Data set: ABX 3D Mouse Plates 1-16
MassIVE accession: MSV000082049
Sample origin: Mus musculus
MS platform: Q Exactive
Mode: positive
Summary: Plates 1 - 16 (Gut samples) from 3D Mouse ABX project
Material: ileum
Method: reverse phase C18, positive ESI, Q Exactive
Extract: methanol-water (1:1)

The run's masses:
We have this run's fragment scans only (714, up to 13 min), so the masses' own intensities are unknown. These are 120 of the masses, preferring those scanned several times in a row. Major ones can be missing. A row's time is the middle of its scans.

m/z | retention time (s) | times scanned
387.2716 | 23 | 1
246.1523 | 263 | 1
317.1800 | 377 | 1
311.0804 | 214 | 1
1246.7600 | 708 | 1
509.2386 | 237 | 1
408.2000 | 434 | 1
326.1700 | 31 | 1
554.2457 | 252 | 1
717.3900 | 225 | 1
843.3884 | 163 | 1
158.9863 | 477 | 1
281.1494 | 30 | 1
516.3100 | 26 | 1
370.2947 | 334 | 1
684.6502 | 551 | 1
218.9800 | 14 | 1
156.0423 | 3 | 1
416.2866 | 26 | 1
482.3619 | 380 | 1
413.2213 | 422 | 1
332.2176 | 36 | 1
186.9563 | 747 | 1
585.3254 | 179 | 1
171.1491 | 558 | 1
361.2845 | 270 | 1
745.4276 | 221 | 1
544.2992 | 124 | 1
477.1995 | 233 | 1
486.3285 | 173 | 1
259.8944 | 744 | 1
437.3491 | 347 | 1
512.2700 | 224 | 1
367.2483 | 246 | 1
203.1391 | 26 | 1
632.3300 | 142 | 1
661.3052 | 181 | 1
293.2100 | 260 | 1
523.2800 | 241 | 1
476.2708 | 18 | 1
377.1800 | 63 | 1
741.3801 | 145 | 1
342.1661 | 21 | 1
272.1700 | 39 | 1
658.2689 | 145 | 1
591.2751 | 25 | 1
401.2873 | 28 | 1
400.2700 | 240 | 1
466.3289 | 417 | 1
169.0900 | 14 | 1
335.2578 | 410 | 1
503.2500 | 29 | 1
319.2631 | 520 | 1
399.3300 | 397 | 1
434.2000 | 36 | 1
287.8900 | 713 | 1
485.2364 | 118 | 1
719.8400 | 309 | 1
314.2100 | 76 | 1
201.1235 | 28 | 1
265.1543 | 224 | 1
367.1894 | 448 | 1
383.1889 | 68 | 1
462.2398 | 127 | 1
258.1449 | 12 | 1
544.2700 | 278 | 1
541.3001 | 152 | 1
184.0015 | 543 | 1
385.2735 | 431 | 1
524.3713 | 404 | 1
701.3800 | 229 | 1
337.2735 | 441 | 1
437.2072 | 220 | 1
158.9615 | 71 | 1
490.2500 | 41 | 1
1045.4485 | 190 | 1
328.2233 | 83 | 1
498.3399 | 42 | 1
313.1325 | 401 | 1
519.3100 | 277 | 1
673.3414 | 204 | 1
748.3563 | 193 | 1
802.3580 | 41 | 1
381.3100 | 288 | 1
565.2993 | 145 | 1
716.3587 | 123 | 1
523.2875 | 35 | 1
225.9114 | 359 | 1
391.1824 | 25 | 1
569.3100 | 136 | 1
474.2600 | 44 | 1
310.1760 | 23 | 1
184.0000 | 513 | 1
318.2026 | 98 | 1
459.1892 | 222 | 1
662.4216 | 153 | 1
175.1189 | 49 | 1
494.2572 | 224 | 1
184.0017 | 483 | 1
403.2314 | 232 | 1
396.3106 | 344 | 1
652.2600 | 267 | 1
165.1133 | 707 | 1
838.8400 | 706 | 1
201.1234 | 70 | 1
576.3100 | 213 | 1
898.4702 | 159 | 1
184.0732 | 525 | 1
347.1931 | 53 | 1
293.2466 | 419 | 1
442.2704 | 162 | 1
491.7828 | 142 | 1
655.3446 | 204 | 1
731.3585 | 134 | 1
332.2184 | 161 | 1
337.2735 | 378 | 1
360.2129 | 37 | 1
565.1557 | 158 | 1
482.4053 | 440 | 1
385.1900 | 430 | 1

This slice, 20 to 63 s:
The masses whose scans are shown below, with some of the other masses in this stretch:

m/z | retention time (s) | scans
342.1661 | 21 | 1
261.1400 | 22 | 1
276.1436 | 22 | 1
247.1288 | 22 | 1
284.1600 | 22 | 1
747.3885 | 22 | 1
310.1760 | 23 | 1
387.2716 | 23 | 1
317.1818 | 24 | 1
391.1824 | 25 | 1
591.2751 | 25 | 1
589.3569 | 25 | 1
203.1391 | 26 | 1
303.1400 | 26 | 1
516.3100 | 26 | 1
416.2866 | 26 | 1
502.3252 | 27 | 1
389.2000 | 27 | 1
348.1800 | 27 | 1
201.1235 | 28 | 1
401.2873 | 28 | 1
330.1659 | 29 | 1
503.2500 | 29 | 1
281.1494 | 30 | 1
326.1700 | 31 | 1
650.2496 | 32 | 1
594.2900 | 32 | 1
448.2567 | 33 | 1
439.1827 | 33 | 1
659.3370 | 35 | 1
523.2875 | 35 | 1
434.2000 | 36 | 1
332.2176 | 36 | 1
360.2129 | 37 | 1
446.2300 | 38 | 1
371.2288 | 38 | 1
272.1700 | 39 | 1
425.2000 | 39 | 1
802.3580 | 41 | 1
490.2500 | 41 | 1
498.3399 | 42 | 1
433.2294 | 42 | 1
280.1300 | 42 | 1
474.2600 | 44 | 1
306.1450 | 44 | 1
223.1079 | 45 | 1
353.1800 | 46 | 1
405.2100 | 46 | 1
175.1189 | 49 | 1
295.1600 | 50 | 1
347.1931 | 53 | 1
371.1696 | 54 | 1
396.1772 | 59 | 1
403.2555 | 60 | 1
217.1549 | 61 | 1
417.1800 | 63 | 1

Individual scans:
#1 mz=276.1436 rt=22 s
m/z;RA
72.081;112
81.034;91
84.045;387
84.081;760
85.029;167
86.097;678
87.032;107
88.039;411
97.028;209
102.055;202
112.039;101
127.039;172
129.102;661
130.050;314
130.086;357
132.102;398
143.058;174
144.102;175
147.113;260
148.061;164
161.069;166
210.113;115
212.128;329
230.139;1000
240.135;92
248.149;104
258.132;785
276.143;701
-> Best ion formula, uncertain: C12H22NO6+. (p = 0.80).
Assigned peaks:
276.143 C12H22NO6+ (precursor)
248.149 C11H22NO5+ loss of CO
230.139 C11H20NO4+ loss of CH2O2
212.128 C11H18NO3+ loss of CH2O2 + H2O
210.113 C11H16NO3+
148.061 C5H10NO4+
144.102 C7H14NO2+
132.102 C6H14NO2+
130.086 C6H12NO2+
130.050 C5H8NO3+
127.039 C6H7O3+
112.039 C5H6NO2+
102.055 C4H8NO2+
97.028 C5H5O2+
88.039 C3H6NO2+
86.097 C5H12N+
85.029 C4H5O2+
84.081 C5H10N+
84.045 C4H6NO+
81.034 C5H5O+
72.081 C4H10N+

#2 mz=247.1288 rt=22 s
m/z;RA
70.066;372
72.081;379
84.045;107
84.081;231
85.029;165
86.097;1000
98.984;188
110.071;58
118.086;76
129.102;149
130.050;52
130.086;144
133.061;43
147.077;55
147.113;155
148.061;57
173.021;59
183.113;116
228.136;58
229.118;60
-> C10H19N2O5+; most likely C10H18N2O5 as [M+H]+. No structure assigned. (p = 0.95).
Assigned peaks:
229.118 C10H17N2O4+ loss of H2O
183.113 C9H15N2O2+ loss of CH2O2 + H2O
148.061 C5H10NO4+ loss of C5H9NO
147.113 C6H15N2O2+
147.077 C5H11N2O3+
133.061 C4H9N2O3+
130.086 C6H12NO2+
130.050 C5H8NO3+
118.086 C5H12NO2+
86.097 C5H12N+
85.029 C4H5O2+
84.081 C5H10N+
84.045 C4H6NO+
72.081 C4H10N+
70.066 C4H8N+
Possible structures for C10H18N2O5 [M+H]+ (probability):
Ile-Asp, CCC(C)C(N)C(=O)NC(CC(=O)O)C(=O)O (13%)
Leu-Asp, CC(C)CC(N)C(=O)NC(CC(=O)O)C(=O)O (11%)
Asp-Ile, CCC(C)C(NC(=O)C(N)CC(=O)O)C(=O)O (7%)
something else (69%)

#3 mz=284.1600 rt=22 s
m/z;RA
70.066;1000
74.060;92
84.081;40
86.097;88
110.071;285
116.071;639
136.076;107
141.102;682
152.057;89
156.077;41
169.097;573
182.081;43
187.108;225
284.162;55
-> [M+H]+ of C13H21N3O4; a weak lead is Pro-Ala-Pro, CC(NC(=O)C1CCCN1)C(=O)N1CCCC1C(=O)O or something close to it. (p = 0.66).
Assigned peaks:
284.162 C13H22N3O4+ (precursor)
187.108 C8H15N2O3+ loss of C5H7NO
182.081 C9H12NO3+
169.097 C8H13N2O2+
156.077 C6H10N3O2+
141.102 C7H13N2O+
136.076 C8H10NO+
116.071 C5H10NO2+
110.071 C5H8N3+
86.097 C5H12N+
84.081 C5H10N+
74.060 C3H8NO+
70.066 C4H8N+

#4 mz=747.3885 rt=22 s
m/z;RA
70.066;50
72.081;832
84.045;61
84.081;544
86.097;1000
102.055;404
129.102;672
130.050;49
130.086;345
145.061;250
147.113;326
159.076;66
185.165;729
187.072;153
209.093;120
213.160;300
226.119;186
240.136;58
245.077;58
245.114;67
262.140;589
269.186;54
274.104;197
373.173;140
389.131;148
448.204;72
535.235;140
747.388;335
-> [M+H]+ of C31H54N8O13; a weak lead is CC(C)CC(NC(=O)C(N)C(C)C)C(=O)NC(CO)C(=O)NCC(=O)NC(CCC(=O)O)C(=O)NC(CC(=O)O)C(=O)NC(CCCCN)C(=O)O or something close to it. (p = 0.52).
Assigned peaks:
747.388 C31H55N8O13+ (precursor)
274.104 C10H16N3O6+
269.186 C14H25N2O3+
262.140 C10H20N3O5+
245.114 C10H17N2O5+
245.077 C9H13N2O6+
226.119 C10H16N3O3+
213.160 C11H21N2O2+
209.093 C10H13N2O3+
185.165 C10H21N2O+
159.076 C6H11N2O3+
147.113 C6H15N2O2+
145.061 C5H9N2O3+
130.086 C6H12NO2+
130.050 C5H8NO3+
102.055 C4H8NO2+
86.097 C5H12N+
84.081 C5H10N+
84.045 C4H6NO+
72.081 C4H10N+
70.066 C4H8N+
Possible structures for C31H54N8O13 [M+H]+ (probability):
CC(C)CC(NC(=O)C(N)C(C)C)C(=O)NC(CO)C(=O)NCC(=O)NC(CCC(=O)O)C(=O)NC(CC(=O)O)C(=O)NC(CCCCN)C(=O)O (33%)
something else (67%)

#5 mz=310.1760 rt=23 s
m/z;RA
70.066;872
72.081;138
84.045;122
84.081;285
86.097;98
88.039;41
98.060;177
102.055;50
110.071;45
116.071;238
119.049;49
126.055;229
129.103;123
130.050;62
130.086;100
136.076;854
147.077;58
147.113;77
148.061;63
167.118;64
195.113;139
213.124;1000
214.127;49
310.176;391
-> Likely Pro-Pro-Pro, O=C(O)C1CCCN1C(=O)C1CCCN1C(=O)C1CCCN1 or a close isomer (C15H23N3O4, [M+H]+). (p = 0.71).
Assigned peaks:
310.176 C15H24N3O4+ (precursor)
213.124 C10H17N2O3+ loss of C5H7NO
195.113 C10H15N2O2+
167.118 C9H15N2O+
148.061 C5H10NO4+
147.113 C6H15N2O2+
147.077 C5H11N2O3+
136.076 C8H10NO+
130.086 C6H12NO2+
130.050 C5H8NO3+
126.055 C6H8NO2+
119.049 C8H7O+
116.071 C5H10NO2+
110.071 C5H8N3+
102.055 C4H8NO2+
98.060 C5H8NO+
88.039 C3H6NO2+
86.097 C5H12N+
84.081 C5H10N+
84.045 C4H6NO+
72.081 C4H10N+
70.066 C4H8N+

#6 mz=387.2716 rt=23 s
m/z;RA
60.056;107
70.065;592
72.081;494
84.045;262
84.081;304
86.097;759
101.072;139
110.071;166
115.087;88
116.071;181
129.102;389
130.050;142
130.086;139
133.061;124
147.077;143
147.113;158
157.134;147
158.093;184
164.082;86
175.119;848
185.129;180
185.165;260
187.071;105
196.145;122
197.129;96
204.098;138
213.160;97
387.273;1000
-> [M+H]+ of C17H34N6O4; a weak lead is isoleucylvalylarginine, CCC(C)C(N)C(=O)NC(C(=O)NC(CCCN=C(N)N)C(=O)O)C(C)C or something close to it. (p = 0.52). Class: Polypeptides.
Assigned peaks:
387.273 C17H35N6O4+ (precursor)
213.160 C11H21N2O2+
204.098 C7H14N3O4+
197.129 C10H17N2O2+
196.145 C10H18N3O+
187.071 C7H11N2O4+
185.165 C10H21N2O+
185.129 C9H17N2O2+
175.119 C6H15N4O2+
164.082 C8H10N3O+
158.093 C6H12N3O2+
157.134 C8H17N2O+
147.113 C6H15N2O2+
147.077 C5H11N2O3+
133.061 C4H9N2O3+
130.086 C6H12NO2+
130.050 C5H8NO3+
116.071 C5H10NO2+
115.087 C5H11N2O+
110.071 C5H8N3+
101.072 C4H9N2O+
86.097 C5H12N+
84.081 C5H10N+
84.045 C4H6NO+
72.081 C4H10N+
70.065 C4H8N+
Possible structures for C17H34N6O4 [M+H]+ (probability):
isoleucylvalylarginine, CCC(C)C(N)C(=O)NC(C(=O)NC(CCCN=C(N)N)C(=O)O)C(C)C (19%)
leucylvalylarginine, CC(C)CC(N)C(=O)NC(C(=O)NC(CCCNC(=N)N)C(=O)O)C(C)C (8%)
valylleucylarginine, CC(C)CC(NC(=O)C(N)C(C)C)C(=O)NC(CCCN=C(N)N)C(=O)O (5%)
VIR, CCC(C)C(NC(=O)C(N)C(C)C)C(=O)NC(CCCN=C(N)N)C(=O)O (5%)
something else (63%)

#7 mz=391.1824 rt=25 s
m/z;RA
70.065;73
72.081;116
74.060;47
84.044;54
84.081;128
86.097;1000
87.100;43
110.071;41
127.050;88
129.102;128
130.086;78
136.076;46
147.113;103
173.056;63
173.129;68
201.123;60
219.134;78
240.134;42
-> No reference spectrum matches. Formula candidates: C15H27N4O8+ 0.54. The first would be C15H26N4O8 as [M+H]+. Assuming C15H27N4O8+: peaks explained: 240.134 C11H18N3O3+, 219.134 C9H19N2O4+, 201.123 C9H17N2O3+, 173.129 C8H17N2O2+, 173.056 C6H9N2O4+, 147.113 C6H15N2O2+, 136.076 C8H10NO+, 130.086 C6H12NO2+, 127.050 C5H7N2O2+, 110.071 C5H8N3+, 86.097 C5H12N+, 84.081 C5H10N+, 84.044 C4H6NO+, 74.060 C3H8NO+, 72.081 C4H10N+, 70.065 C4H8N+.

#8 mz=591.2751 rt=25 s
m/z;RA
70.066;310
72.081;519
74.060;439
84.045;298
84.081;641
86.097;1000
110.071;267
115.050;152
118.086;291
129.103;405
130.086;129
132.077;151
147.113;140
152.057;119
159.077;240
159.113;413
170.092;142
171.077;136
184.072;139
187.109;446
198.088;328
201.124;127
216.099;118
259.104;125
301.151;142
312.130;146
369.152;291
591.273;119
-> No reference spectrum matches. Formula: undetermined. Fragments with one fitting formula: 171.077 C7H11N2O3+, 170.092 C7H12N3O2+, 159.113 C7H15N2O2+, 159.077 C6H11N2O3+, 147.113 C6H15N2O2+, 130.086 C6H12NO2+, 118.086 C5H12NO2+, 115.050 C4H7N2O2+, 110.071 C5H8N3+, 86.097 C5H12N+, 84.081 C5H10N+, 84.045 C4H6NO+, 74.060 C3H8NO+, 72.081 C4H10N+, 70.066 C4H8N+. Often a marker: 110.071 (histidine immonium), 84.081 (lysine or pipecolate immonium), 84.045 (glutamate or glutamine fragment); isomers are possible.

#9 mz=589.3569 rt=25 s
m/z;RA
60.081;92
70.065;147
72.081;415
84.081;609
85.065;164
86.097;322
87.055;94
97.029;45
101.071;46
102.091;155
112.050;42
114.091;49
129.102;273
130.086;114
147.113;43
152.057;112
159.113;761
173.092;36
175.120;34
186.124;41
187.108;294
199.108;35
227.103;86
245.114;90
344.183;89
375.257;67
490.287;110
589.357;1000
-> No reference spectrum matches. Formula candidates: C26H49N6O9+ 0.09. Fragments with one fitting formula: 159.113 C7H15N2O2+, 147.113 C6H15N2O2+, 114.091 C6H12NO+, 112.050 C4H6N3O+, 102.091 C5H12NO+, 101.071 C4H9N2O+, 97.029 C5H5O2+, 87.055 C3H7N2O+, 86.097 C5H12N+, 85.065 C5H9O+, 84.081 C5H10N+, 72.081 C4H10N+, 70.065 C4H8N+, 60.081 C3H10N+. Often a marker: 86.097 (leucine or isoleucine immonium), 84.081 (lysine or pipecolate immonium), 70.065 (proline immonium); isomers are possible.

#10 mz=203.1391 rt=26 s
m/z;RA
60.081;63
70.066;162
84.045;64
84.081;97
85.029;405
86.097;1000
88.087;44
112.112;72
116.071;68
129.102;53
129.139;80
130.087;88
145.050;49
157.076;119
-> C9H19N2O3+; most likely C9H18N2O3 as [M+H]+. No structure assigned. (p = 0.79). Class: Carboxylic acids and derivatives.
Assigned peaks:
130.087 C6H12NO2+ loss of C3H7NO
129.139 C7H17N2+ loss of C2H2O3
116.071 C5H10NO2+ loss of C4H9NO
112.112 C7H14N+ loss of C2H5NO3
86.097 C5H12N+
85.029 C4H5O2+
84.081 C5H10N+
84.045 C4H6NO+
70.066 C4H8N+
60.081 C3H10N+

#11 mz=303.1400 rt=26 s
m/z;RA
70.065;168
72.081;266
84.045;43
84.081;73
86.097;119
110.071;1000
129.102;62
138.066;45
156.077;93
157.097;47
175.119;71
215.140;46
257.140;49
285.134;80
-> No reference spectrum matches. Formula: undetermined. Fragments with one fitting formula: 156.077 C6H10N3O2+, 110.071 C5H8N3+, 86.097 C5H12N+, 84.081 C5H10N+, 72.081 C4H10N+, 70.065 C4H8N+. Often a marker: 110.071 (histidine immonium), 70.065 (proline immonium); isomers are possible.

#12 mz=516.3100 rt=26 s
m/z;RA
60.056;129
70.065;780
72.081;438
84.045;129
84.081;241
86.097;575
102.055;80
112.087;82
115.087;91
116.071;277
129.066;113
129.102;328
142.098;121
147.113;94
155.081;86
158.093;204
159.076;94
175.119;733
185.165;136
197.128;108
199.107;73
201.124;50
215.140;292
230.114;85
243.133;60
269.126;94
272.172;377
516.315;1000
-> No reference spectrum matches. Formula: undetermined. Fragments with one fitting formula: 159.076 C6H11N2O3+, 147.113 C6H15N2O2+, 142.098 C6H12N3O+, 129.066 C5H9N2O2+, 116.071 C5H10NO2+, 115.087 C5H11N2O+, 112.087 C5H10N3+, 102.055 C4H8NO2+, 86.097 C5H12N+, 84.081 C5H10N+, 84.045 C4H6NO+, 72.081 C4H10N+, 70.065 C4H8N+. Often a marker: 86.097 (leucine or isoleucine immonium), 84.081 (lysine or pipecolate immonium), 84.045 (glutamate or glutamine fragment); isomers are possible.

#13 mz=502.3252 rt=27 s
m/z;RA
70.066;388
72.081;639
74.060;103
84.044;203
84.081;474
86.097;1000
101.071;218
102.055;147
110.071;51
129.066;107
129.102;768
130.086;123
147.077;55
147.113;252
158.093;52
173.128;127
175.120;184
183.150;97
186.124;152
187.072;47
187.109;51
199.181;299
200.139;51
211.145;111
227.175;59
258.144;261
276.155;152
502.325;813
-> C23H44N5O7+; most likely C23H43N5O7 as [M+H]+. No structure assigned. (p = 0.90).
Assigned peaks:
502.325 C23H44N5O7+ (precursor)
276.155 C11H22N3O5+
258.144 C11H20N3O4+
227.175 C12H23N2O2+
211.145 C11H19N2O2+
200.139 C9H18N3O2+
199.181 C11H23N2O+
187.109 C8H15N2O3+
187.072 C7H11N2O4+
186.124 C8H16N3O2+
183.150 C10H19N2O+
175.120 C6H15N4O2+
173.128 C8H17N2O2+
158.093 C6H12N3O2+
147.113 C6H15N2O2+
147.077 C5H11N2O3+
130.086 C6H12NO2+
129.066 C5H9N2O2+
110.071 C5H8N3+
102.055 C4H8NO2+
101.071 C4H9N2O+
86.097 C5H12N+
84.081 C5H10N+
84.044 C4H6NO+
74.060 C3H8NO+
72.081 C4H10N+
70.066 C4H8N+

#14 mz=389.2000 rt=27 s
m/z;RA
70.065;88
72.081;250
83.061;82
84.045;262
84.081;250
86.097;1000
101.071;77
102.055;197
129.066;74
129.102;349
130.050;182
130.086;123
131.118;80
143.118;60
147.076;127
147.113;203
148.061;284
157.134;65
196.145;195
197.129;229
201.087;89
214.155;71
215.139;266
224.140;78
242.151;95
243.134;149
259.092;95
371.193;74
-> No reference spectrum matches. Formula candidates: C14H30N4NaO7+ 0.12. Fragments with one fitting formula: 157.134 C8H17N2O+, 147.113 C6H15N2O2+, 147.076 C5H11N2O3+, 131.118 C6H15N2O+, 130.086 C6H12NO2+, 130.050 C5H8NO3+, 129.066 C5H9N2O2+, 102.055 C4H8NO2+, 101.071 C4H9N2O+, 86.097 C5H12N+, 84.081 C5H10N+, 84.045 C4H6NO+, 83.061 C4H7N2+, 72.081 C4H10N+, 70.065 C4H8N+. Often a marker: 86.097 (leucine or isoleucine immonium), 84.081 (lysine or pipecolate immonium), 84.045 (glutamate or glutamine fragment); isomers are possible.

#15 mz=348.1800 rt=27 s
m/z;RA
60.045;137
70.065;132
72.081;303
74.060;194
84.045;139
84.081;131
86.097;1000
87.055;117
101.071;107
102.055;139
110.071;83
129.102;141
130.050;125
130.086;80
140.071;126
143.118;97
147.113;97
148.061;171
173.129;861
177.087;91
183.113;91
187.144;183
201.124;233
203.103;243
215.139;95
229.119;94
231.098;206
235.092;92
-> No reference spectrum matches. Formula: undetermined. Fragments with one fitting formula: 173.129 C8H17N2O2+, 147.113 C6H15N2O2+, 143.118 C7H15N2O+, 140.071 C7H10NO2+, 130.086 C6H12NO2+, 130.050 C5H8NO3+, 110.071 C5H8N3+, 102.055 C4H8NO2+, 101.071 C4H9N2O+, 87.055 C3H7N2O+, 86.097 C5H12N+, 84.081 C5H10N+, 84.045 C4H6NO+, 74.060 C3H8NO+, 72.081 C4H10N+, 70.065 C4H8N+, 60.045 C2H6NO+. Often a marker: 86.097 (leucine or isoleucine immonium); isomers are possible.

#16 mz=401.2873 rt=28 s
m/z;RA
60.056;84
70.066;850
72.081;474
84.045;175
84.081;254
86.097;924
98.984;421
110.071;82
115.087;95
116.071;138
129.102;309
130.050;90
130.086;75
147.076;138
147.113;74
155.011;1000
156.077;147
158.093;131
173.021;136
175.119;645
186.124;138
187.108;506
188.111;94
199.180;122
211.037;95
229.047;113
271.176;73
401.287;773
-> Composition C18H37N6O4+; not identified further. This scan alone may not settle the call. (p = 0.98).
Assigned peaks:
401.287 C18H37N6O4+ (precursor)
271.176 C12H23N4O3+
199.180 C11H23N2O+
187.108 C8H15N2O3+
186.124 C8H16N3O2+
175.119 C6H15N4O2+
158.093 C6H12N3O2+
156.077 C6H10N3O2+
147.113 C6H15N2O2+
147.076 C5H11N2O3+
130.086 C6H12NO2+
130.050 C5H8NO3+
116.071 C5H10NO2+
115.087 C5H11N2O+
110.071 C5H8N3+
86.097 C5H12N+
84.081 C5H10N+
84.045 C4H6NO+
72.081 C4H10N+
70.066 C4H8N+

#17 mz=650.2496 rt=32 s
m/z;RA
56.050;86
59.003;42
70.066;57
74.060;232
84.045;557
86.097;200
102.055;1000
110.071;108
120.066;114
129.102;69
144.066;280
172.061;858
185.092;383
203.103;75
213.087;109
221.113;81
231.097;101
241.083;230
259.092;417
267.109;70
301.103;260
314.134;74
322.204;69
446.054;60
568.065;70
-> C25H40N5O15+; most likely C25H39N5O15 as [M+H]+. No structure assigned. (p = 0.96).
Assigned peaks:
322.204 C19H24N5+
314.134 C13H20N3O6+
301.103 C12H17N2O7+
267.109 C11H15N4O4+
259.092 C8H13N5O5+•
241.083 C10H13N2O5+
231.097 C9H15N2O5+
221.113 C8H17N2O5+
213.087 C9H13N2O4+
203.103 C8H15N2O4+
185.092 C8H13N2O3+
172.061 C7H10NO4+
144.066 C6H10NO3+
120.066 C4H10NO3+
110.071 C5H8N3+
102.055 C4H8NO2+
86.097 C5H12N+
84.045 C4H6NO+
74.060 C3H8NO+
70.066 C4H8N+
56.050 C3H6N+
Possible structures for C25H39N5O15 [M+H]+ (probability):
CC(=O)NC(CCC(=O)O)C(=O)NC(CCC(=O)O)C(=O)NC(CCC(=O)O)C(=O)NC(C(=O)NC(C(=O)O)C(C)O)C(C)O (in silico) (19%)
something else (81%)

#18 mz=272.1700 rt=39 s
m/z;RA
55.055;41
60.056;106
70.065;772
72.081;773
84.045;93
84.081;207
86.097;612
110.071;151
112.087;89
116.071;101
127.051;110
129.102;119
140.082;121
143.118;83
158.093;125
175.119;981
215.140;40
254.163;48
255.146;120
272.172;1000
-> Level 3: related to the [M+H]+ ion of Valylarginine, CC(C)C(N)C(=O)NC(CCCN=C(N)N)C(=O)O, with -H2 (-2.0157 Da). Ion C11H22N5O3+, neutral C11H21N5O3. Likely change: two fewer hydrogens (one more ring or double bond). The formula is firmer than the structure.
Assigned peaks:
272.172 C11H22N5O3+ (precursor)
255.146 C11H19N4O3+ loss of NH3
215.140 C10H19N2O3+ loss of CH3N3
175.119 C6H15N4O2+ loss of C5H7NO
158.093 C6H12N3O2+
140.082 C6H10N3O+
116.071 C5H10NO2+
112.087 C5H10N3+
110.071 C5H8N3+
86.097 C5H12N+
84.081 C5H10N+
72.081 C4H10N+
70.065 C4H8N+
55.055 C4H7+

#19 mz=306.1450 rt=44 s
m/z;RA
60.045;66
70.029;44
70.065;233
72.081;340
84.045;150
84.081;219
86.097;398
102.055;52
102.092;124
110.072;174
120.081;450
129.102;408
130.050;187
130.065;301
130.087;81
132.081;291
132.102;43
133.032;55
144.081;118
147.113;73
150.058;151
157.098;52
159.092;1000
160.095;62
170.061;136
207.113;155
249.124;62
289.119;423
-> Best ion formula, uncertain: C15H20N3O4+. (p = 0.64).
Assigned peaks:
289.119 C15H17N2O4+ loss of NH3
249.124 C13H17N2O3+ loss of C2H3NO
207.113 C11H15N2O2+ loss of C4H5NO2
170.061 C11H8NO+
159.092 C10H11N2+
147.113 C6H15N2O2+
144.081 C10H10N+
132.102 C6H14NO2+
132.081 C9H10N+
130.087 C6H12NO2+
130.065 C9H8N+
130.050 C5H8NO3+
120.081 C8H10N+
110.072 C5H8N3+
102.092 C5H12NO+
102.055 C4H8NO2+
86.097 C5H12N+
84.081 C5H10N+
84.045 C4H6NO+
72.081 C4H10N+
70.065 C4H8N+
70.029 C3H4NO+
60.045 C2H6NO+

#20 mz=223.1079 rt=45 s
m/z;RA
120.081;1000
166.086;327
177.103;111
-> Composition C11H15N2O3+; not identified further. (p = 1.00).
Assigned peaks:
177.103 C10H13N2O+ loss of CH2O2
166.086 C9H12NO2+ loss of C2H3NO
120.081 C8H10N+

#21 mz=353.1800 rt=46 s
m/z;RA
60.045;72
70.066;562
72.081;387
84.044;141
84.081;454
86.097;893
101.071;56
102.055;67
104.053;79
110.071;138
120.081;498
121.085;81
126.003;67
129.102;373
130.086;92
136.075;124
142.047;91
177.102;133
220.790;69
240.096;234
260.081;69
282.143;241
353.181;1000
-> C14H26N4NaO5+; most likely C14H26N4O5 as [M+Na]+. No structure assigned. This ion alone may not settle the call. (p = 0.90).
Assigned peaks:
353.181 C14H26N4NaO5+ (precursor)
282.143 C11H21N3NaO4+ loss of C3H5NO
240.096 C8H15N3NaO4+
177.102 C10H13N2O+
142.047 C4H9NNaO3+
136.075 C8H10NO+
130.086 C6H12NO2+
120.081 C8H10N+
110.071 C5H8N3+
102.055 C4H8NO2+
101.071 C4H9N2O+
86.097 C5H12N+
84.081 C5H10N+
84.044 C4H6NO+
72.081 C4H10N+
70.066 C4H8N+
60.045 C2H6NO+

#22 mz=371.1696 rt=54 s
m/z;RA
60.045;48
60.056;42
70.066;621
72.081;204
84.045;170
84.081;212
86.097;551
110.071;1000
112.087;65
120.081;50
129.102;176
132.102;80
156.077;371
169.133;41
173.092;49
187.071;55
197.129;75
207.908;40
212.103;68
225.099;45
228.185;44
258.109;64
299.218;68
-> Composition C17H24N4NaO4+; not identified further. This ion alone may not settle the call. (p = 0.90).
Assigned peaks:
258.109 C13H17NNaO3+
225.099 C9H13N4O3+
212.103 C9H14N3O3+
197.129 C10H17N2O2+
187.071 C7H11N2O4+
173.092 C7H13N2O3+
169.133 C9H17N2O+
156.077 C6H10N3O2+
132.102 C6H14NO2+
120.081 C8H10N+
112.087 C5H10N3+
110.071 C5H8N3+
86.097 C5H12N+
84.081 C5H10N+
84.045 C4H6NO+
72.081 C4H10N+
70.066 C4H8N+
60.045 C2H6NO+

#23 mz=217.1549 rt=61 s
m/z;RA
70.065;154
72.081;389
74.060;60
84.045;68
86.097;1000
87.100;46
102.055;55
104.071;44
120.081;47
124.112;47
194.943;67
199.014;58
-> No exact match. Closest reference: Leucylvaline, CC(C)CC(N)C(=O)NC(C(=O)O)C(C)C ([M+H]+ 231.1703), shifted by -14.0157 (-CH2). Formula C10H20N2O3, [M+H]+. Probably one CH2 fewer (demethylated form or lower homolog); the site is not known. The formula is firmer than the structure.
Assigned peaks:
104.071 C4H10NO2+
102.055 C4H8NO2+
86.097 C5H12N+
74.060 C3H8NO+
72.081 C4H10N+
70.065 C4H8N+

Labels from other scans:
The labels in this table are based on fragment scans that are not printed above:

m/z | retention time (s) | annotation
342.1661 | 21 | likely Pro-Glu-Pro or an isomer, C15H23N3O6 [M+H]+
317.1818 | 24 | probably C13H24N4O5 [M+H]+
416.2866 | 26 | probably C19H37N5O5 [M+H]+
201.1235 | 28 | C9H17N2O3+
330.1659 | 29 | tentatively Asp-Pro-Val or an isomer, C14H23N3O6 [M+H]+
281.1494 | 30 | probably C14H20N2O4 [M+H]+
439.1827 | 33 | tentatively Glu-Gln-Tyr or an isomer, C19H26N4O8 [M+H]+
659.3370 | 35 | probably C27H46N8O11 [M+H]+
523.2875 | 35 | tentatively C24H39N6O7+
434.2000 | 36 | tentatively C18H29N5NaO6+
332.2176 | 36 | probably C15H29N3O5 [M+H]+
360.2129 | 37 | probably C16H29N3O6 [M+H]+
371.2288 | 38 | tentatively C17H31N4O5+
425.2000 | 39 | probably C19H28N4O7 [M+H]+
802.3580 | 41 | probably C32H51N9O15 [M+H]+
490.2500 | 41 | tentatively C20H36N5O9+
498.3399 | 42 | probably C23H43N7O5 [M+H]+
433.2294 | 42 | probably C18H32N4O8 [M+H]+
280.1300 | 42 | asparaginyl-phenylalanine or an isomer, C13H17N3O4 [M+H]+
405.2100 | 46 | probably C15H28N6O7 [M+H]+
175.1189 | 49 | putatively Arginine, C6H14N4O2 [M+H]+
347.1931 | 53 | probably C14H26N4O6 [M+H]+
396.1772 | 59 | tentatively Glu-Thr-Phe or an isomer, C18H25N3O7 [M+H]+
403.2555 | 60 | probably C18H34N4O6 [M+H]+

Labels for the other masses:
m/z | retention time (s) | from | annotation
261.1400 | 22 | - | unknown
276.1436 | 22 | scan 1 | tentatively C12H22NO6+
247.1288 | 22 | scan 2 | probably C10H18N2O5 [M+H]+
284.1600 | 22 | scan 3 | tentatively Pro-Ala-Pro or an isomer, C13H21N3O4 [M+H]+
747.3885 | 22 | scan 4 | tentatively CC(C)CC(NC(=O)C(N)C(C)C)C(=O)NC(CO)C(=O)NCC(=O)NC(CCC(=O)O)C(=O)NC(CC(=O)O)C(=O)NC(CCCCN)C(=O)O or an isomer, C31H54N8O13 [M+H]+
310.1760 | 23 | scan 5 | likely Pro-Pro-Pro or an isomer, C15H23N3O4 [M+H]+
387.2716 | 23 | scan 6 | tentatively isoleucylvalylarginine or an isomer, C17H34N6O4 [M+H]+
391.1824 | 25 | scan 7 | unknown
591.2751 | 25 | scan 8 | unknown
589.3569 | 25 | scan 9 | unknown
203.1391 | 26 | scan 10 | probably C9H18N2O3 [M+H]+
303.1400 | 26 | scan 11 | unknown
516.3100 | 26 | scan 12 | unknown
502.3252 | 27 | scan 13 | probably C23H43N5O7 [M+H]+
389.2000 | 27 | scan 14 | unknown
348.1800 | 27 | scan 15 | unknown
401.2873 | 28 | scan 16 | probably C18H37N6O4+
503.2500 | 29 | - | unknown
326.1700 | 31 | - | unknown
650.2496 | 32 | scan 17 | probably C25H39N5O15 [M+H]+
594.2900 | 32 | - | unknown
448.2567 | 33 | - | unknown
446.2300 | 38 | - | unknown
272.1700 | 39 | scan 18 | probably C11H21N5O3 [M+H]+
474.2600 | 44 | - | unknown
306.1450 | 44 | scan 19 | tentatively C15H20N3O4+
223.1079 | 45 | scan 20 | C11H15N2O3+
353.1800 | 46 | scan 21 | probably C14H26N4O5 [M+Na]+
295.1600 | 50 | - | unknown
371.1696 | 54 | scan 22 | probably C17H24N4NaO4+
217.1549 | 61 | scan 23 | probably C10H20N2O3 [M+H]+
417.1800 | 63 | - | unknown